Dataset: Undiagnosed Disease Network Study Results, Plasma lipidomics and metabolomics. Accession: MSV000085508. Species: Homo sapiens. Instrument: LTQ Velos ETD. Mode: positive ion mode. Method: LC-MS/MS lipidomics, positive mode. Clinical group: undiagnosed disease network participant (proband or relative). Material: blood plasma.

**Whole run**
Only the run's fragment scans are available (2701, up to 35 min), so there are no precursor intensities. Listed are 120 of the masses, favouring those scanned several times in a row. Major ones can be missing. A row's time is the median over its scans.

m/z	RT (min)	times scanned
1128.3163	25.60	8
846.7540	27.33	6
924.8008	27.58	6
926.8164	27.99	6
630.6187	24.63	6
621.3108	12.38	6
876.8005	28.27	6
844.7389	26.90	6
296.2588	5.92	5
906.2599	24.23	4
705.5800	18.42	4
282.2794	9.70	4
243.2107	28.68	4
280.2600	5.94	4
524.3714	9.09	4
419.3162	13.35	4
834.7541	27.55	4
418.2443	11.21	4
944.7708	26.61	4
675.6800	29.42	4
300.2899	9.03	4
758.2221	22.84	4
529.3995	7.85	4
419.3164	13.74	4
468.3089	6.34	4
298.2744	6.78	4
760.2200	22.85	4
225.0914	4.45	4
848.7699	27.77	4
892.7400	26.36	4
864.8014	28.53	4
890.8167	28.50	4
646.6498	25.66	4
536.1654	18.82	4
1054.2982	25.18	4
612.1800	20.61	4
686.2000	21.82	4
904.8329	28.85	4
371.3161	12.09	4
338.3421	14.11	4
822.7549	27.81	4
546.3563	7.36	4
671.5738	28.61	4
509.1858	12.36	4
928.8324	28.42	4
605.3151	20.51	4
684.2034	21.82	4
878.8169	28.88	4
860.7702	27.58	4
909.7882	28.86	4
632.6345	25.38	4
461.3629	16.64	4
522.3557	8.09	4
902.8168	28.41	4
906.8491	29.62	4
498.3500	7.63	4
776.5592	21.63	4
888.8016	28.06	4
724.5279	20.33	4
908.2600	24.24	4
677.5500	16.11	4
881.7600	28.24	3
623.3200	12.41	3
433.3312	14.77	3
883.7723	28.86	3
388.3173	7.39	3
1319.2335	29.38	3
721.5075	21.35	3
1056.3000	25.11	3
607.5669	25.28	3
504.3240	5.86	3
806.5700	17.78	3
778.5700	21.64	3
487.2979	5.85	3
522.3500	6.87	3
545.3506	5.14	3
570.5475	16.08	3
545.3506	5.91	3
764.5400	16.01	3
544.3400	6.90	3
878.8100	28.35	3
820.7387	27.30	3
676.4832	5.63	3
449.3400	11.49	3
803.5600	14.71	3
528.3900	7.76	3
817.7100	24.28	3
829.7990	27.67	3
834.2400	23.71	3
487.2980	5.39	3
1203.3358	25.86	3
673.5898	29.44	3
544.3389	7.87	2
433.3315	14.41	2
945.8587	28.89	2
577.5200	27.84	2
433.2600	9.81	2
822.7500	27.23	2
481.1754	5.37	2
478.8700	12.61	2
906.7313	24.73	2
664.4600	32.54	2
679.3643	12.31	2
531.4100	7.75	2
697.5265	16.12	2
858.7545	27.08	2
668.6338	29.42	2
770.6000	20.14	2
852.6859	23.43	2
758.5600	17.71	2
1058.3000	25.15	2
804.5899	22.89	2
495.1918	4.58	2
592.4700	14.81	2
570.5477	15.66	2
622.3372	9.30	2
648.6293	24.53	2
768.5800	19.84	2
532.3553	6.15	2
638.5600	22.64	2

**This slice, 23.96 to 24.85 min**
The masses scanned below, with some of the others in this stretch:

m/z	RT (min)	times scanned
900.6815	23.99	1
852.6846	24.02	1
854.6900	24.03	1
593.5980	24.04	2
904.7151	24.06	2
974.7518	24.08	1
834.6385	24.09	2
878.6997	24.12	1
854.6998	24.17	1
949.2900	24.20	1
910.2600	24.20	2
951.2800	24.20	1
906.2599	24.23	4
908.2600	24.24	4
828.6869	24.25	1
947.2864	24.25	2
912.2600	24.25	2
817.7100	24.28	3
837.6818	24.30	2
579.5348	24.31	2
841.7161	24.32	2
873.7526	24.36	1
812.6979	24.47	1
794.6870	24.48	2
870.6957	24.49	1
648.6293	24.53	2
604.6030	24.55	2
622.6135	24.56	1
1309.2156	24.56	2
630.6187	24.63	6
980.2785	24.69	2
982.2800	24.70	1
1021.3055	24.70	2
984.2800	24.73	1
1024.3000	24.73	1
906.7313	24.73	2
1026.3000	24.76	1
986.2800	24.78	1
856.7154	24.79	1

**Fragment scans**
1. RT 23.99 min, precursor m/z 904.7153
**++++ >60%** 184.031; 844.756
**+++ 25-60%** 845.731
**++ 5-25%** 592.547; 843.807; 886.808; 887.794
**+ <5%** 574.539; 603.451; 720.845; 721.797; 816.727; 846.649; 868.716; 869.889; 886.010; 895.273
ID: Tentative composition C54H99NO7P+. A better scan would help confirm this.

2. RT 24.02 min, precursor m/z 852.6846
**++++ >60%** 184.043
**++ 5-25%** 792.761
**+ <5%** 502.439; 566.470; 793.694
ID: Tentative composition C50H95NO7P+. A better scan would help confirm this.

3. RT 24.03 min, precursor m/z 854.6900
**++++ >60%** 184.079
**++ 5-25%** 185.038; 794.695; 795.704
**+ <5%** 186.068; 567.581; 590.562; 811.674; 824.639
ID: Tentative composition C50H95NO7P+. What was isolated is the M+2 isotope of that ion.

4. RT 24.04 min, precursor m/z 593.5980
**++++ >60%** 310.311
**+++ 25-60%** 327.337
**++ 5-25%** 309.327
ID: [M+H]+ of C38H76N2O2; probably CCCCCCCCCCCCCCCCCC(=O)NCCNC(=O)CCCCCCCCCCCCCCCCC or a near isomer. Confidence 0.75. Class: Fatty Acyls.
Annotated peaks:
- 309.327 = C20H41N2+
- 310.311 = C20H40NO+
- 327.337 = C20H43N2O+

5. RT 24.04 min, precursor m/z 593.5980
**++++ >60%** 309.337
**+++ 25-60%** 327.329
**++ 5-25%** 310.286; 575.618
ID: The ion is C38H77N2O2+. A better scan would help confirm this.

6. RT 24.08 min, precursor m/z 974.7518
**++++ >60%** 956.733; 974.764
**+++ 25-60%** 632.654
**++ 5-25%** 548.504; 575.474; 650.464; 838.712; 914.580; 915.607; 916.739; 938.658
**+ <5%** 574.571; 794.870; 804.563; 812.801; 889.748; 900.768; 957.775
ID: Tentative composition C54H104NO13+. A better scan would help confirm this.

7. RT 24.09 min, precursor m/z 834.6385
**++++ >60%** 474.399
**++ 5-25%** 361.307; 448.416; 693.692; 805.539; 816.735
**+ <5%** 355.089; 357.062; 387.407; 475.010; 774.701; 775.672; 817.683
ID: The ion is C49H89NO7P+. Confidence 0.91. Class: Glycerophospholipids. A better scan would help confirm this.
Annotated peaks:
- 448.416 = C29H54NO2+

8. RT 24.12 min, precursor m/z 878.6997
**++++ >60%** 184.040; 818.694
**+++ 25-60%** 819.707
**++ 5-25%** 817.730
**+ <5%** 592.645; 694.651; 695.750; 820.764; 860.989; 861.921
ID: Likely the lipid PC O-44:5 (C52H96NO7P, [M+H]+). A better scan would help confirm this. Confidence 0.73.
Annotated peaks:
- 184.040 = C11H6NO2+
- 818.694 = C51H95O5P+•

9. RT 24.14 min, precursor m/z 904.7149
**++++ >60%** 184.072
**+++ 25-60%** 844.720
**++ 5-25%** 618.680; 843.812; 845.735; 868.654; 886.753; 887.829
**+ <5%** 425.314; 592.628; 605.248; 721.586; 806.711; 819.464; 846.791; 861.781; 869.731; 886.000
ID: Tentative composition C54H99NO7P+.

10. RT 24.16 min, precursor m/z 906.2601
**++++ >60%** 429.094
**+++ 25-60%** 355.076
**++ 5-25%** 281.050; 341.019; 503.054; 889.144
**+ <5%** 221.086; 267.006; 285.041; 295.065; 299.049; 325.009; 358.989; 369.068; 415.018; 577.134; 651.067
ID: Reads as siloxane background ion. A better scan would help confirm this. Confidence 0.93.

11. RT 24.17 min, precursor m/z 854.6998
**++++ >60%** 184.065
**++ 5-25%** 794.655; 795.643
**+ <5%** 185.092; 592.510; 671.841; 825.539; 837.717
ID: Tentative composition C50H97NO7P+. A better scan would help confirm this. Confidence 0.79.

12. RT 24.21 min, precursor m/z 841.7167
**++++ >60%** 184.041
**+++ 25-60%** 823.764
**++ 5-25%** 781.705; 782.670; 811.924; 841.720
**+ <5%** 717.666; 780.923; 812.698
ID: Tentative composition C49H98N2O6P+. A better scan would help confirm this.

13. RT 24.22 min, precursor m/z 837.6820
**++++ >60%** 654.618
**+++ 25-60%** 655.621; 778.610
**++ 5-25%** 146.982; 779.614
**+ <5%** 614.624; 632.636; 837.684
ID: Likely formula C47H95N2O6P ([M+Na]+, ion C47H95N2NaO6P+). Confidence 0.99. Class: Sphingolipids.
Annotated peaks:
- 146.982 = C2H5NaO4P+
- 778.610 = C44H86NNaO6P+ (C3H9N lost)
- 837.684 = C47H95N2NaO6P+ precursor

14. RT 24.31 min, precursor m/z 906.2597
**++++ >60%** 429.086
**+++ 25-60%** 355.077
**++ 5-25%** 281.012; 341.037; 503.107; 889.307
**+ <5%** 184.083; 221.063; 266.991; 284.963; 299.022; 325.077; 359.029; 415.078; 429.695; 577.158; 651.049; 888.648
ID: Reads as siloxane background ion. A better scan would help confirm this. Confidence 0.93.

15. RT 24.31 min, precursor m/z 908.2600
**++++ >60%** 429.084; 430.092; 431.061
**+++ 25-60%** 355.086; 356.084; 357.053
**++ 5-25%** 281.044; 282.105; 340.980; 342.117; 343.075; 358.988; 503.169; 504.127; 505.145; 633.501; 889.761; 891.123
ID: Reads as siloxane background ion. A better scan would help confirm this. Confidence 0.93.

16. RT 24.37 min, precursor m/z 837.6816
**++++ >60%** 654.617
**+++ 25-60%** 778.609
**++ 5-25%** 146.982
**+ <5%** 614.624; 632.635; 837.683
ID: Likely the lipid SM 42:1;O2 (C47H95N2O6P, [M+Na]+). Confidence 0.83.
Annotated peaks:
- 146.982 = C2H5NaO4P+
- 778.609 = C44H86NNaO6P+ (C3H9N lost)
- 837.683 = C47H95N2NaO6P+ precursor

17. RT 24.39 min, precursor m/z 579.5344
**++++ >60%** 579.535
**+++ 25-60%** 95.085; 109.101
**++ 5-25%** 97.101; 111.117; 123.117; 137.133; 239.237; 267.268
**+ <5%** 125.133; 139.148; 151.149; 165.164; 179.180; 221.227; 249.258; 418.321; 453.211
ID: The ion is C37H71O4+. Confidence 1.00. Class: Glycerolipids.
Annotated peaks:
- 95.085 = C7H11+
- 97.101 = C7H13+
- 109.101 = C8H13+
- 111.117 = C8H15+
- 123.117 = C9H15+
- 125.133 = C9H17+
- 137.133 = C10H17+
- 151.149 = C11H19+
- 165.164 = C12H21+
- 221.227 = C16H29+
- 239.237 = C16H31O+
- 249.258 = C18H33+
- 267.268 = C18H35O+
- 579.535 = C37H71O4+ precursor

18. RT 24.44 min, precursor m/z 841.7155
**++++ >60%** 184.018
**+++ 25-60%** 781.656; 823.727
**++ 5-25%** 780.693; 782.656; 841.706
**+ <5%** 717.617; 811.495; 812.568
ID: Tentative composition C49H98N2O6P+. A better scan would help confirm this.

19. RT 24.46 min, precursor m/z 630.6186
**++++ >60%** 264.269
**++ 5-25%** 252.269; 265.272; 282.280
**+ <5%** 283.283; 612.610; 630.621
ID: [M+H-H2O]+ of Cer 18:1;O2/24:1, C42H81NO3 (rule-based lipid annotation). Double-bond positions are not determined.
Annotated peaks:
- 252.269 = C17H34N+
- 264.269 = C18H34N+
- 282.280 = C18H36NO+
- 630.621 = C42H80NO2+ precursor

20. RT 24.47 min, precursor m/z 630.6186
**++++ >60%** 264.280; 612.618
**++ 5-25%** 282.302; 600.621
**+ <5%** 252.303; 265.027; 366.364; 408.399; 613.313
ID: Tentative composition C42H80NO2+. A better scan would help confirm this. Much of the strong signal is not assigned to this ion.

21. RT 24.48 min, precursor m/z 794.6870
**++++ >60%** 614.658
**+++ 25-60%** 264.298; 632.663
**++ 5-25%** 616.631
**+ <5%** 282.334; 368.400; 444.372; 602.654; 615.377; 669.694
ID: Tentative composition C48H92NO7+.

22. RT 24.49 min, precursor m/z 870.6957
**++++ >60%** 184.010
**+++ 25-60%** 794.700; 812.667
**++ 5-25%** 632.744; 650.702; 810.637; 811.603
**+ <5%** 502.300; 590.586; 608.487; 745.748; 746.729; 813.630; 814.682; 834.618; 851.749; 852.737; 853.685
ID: Tentative composition C50H97NO8P+. A better scan would help confirm this.

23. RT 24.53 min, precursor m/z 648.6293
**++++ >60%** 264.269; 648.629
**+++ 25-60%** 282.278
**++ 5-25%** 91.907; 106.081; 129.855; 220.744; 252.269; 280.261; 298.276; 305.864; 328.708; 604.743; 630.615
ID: Fragments are those of a ceramide. Mass fits Cer 18:1;O2/24:1, C42H81NO3, as [M+H]+.
Annotated peaks:
- 252.269 = C17H34N+
- 264.269 = C18H34N+
- 282.278 = C18H36NO+
- 648.629 = C42H82NO3+ precursor

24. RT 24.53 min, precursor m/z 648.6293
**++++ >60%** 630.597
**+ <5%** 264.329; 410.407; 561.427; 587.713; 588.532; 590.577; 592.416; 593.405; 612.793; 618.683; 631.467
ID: Tentative composition C42H82NO3+. A better scan would help confirm this. Confidence 0.71.
Annotated peaks:
- 630.597 = C42H78O3+•

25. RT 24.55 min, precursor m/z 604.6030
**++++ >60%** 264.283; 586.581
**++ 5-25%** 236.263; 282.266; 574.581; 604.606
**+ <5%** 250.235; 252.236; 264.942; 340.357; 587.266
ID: The ion is C40H78NO2+. A better scan would help confirm this. Much of the strong signal is not assigned to this ion.

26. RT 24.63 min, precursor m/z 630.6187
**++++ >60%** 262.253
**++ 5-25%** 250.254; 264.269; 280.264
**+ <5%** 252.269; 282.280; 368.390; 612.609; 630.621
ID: The ion is C42H80NO2+. Confidence 1.00. Class: Fatty Acyls.
Annotated peaks:
- 250.254 = C17H32N+
- 262.253 = C18H32N+
- 264.269 = C18H34N+
- 280.264 = C18H34NO+
- 630.621 = C42H80NO2+ precursor

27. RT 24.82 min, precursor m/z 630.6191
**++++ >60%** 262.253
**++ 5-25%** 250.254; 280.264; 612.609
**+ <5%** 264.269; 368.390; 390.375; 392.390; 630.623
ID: The ion is C42H80NO2+. Confidence 1.00. Class: Fatty Acyls.
Annotated peaks:
- 250.254 = C17H32N+
- 262.253 = C18H32N+
- 264.269 = C18H34N+
- 280.264 = C18H34NO+
- 612.609 = C42H78NO+ (H2O lost)
- 630.623 = C42H80NO2+ precursor

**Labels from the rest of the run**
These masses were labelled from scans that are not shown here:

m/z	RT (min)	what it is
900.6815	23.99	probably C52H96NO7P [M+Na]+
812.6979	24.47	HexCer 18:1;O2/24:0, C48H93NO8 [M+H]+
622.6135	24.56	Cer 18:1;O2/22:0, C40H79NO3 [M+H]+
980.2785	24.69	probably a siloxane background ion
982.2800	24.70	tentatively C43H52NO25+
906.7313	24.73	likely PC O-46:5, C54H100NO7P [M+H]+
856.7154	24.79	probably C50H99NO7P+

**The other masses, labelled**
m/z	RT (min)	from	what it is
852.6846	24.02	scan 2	tentatively C50H95NO7P+
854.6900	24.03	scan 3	perhaps an isotope peak of C50H95NO7P+
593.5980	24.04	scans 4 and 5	likely CCCCCCCCCCCCCCCCCC(=O)NCCNC(=O)CCCCCCCCCCCCCCCCC or an isomer, C38H76N2O2 [M+H]+, usually a lab contaminant
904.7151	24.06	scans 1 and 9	tentatively C54H99NO7P+
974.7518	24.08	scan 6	tentatively C54H104NO13+
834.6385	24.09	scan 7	probably C49H89NO7P+
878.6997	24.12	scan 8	likely PC O-44:5, C52H96NO7P [M+H]+
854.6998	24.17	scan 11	tentatively C50H97NO7P+
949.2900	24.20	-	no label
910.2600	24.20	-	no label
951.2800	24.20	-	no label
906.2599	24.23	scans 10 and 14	probably a siloxane background ion
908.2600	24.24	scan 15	probably a siloxane background ion
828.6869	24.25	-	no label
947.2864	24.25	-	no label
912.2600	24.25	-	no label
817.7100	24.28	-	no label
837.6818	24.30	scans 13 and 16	likely SM 42:1;O2, C47H95N2O6P [M+Na]+
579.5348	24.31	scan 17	C37H71O4+
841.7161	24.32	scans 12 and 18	tentatively C49H98N2O6P+
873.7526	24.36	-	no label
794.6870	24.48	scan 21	tentatively C48H92NO7+
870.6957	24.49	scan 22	tentatively C50H97NO8P+
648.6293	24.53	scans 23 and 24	Cer 18:1;O2/24:1, C42H81NO3 [M+H]+
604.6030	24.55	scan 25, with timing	probably [M+H-H2O]+ of the molecule that gives 622.6135 (Cer 18:1;O2/22:0)
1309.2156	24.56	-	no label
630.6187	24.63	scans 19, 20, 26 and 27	Cer 18:1;O2/24:1, C42H81NO3 [M+H-H2O]+
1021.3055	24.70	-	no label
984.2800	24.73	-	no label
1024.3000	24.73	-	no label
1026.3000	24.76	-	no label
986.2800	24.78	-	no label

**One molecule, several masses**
- At 24.56 min, 2 masses probably come from one molecule, Cer 18:1;O2/22:0 (C40H79NO3): 622.6135 [M+H]+ and 604.6030 [M+H-H2O]+.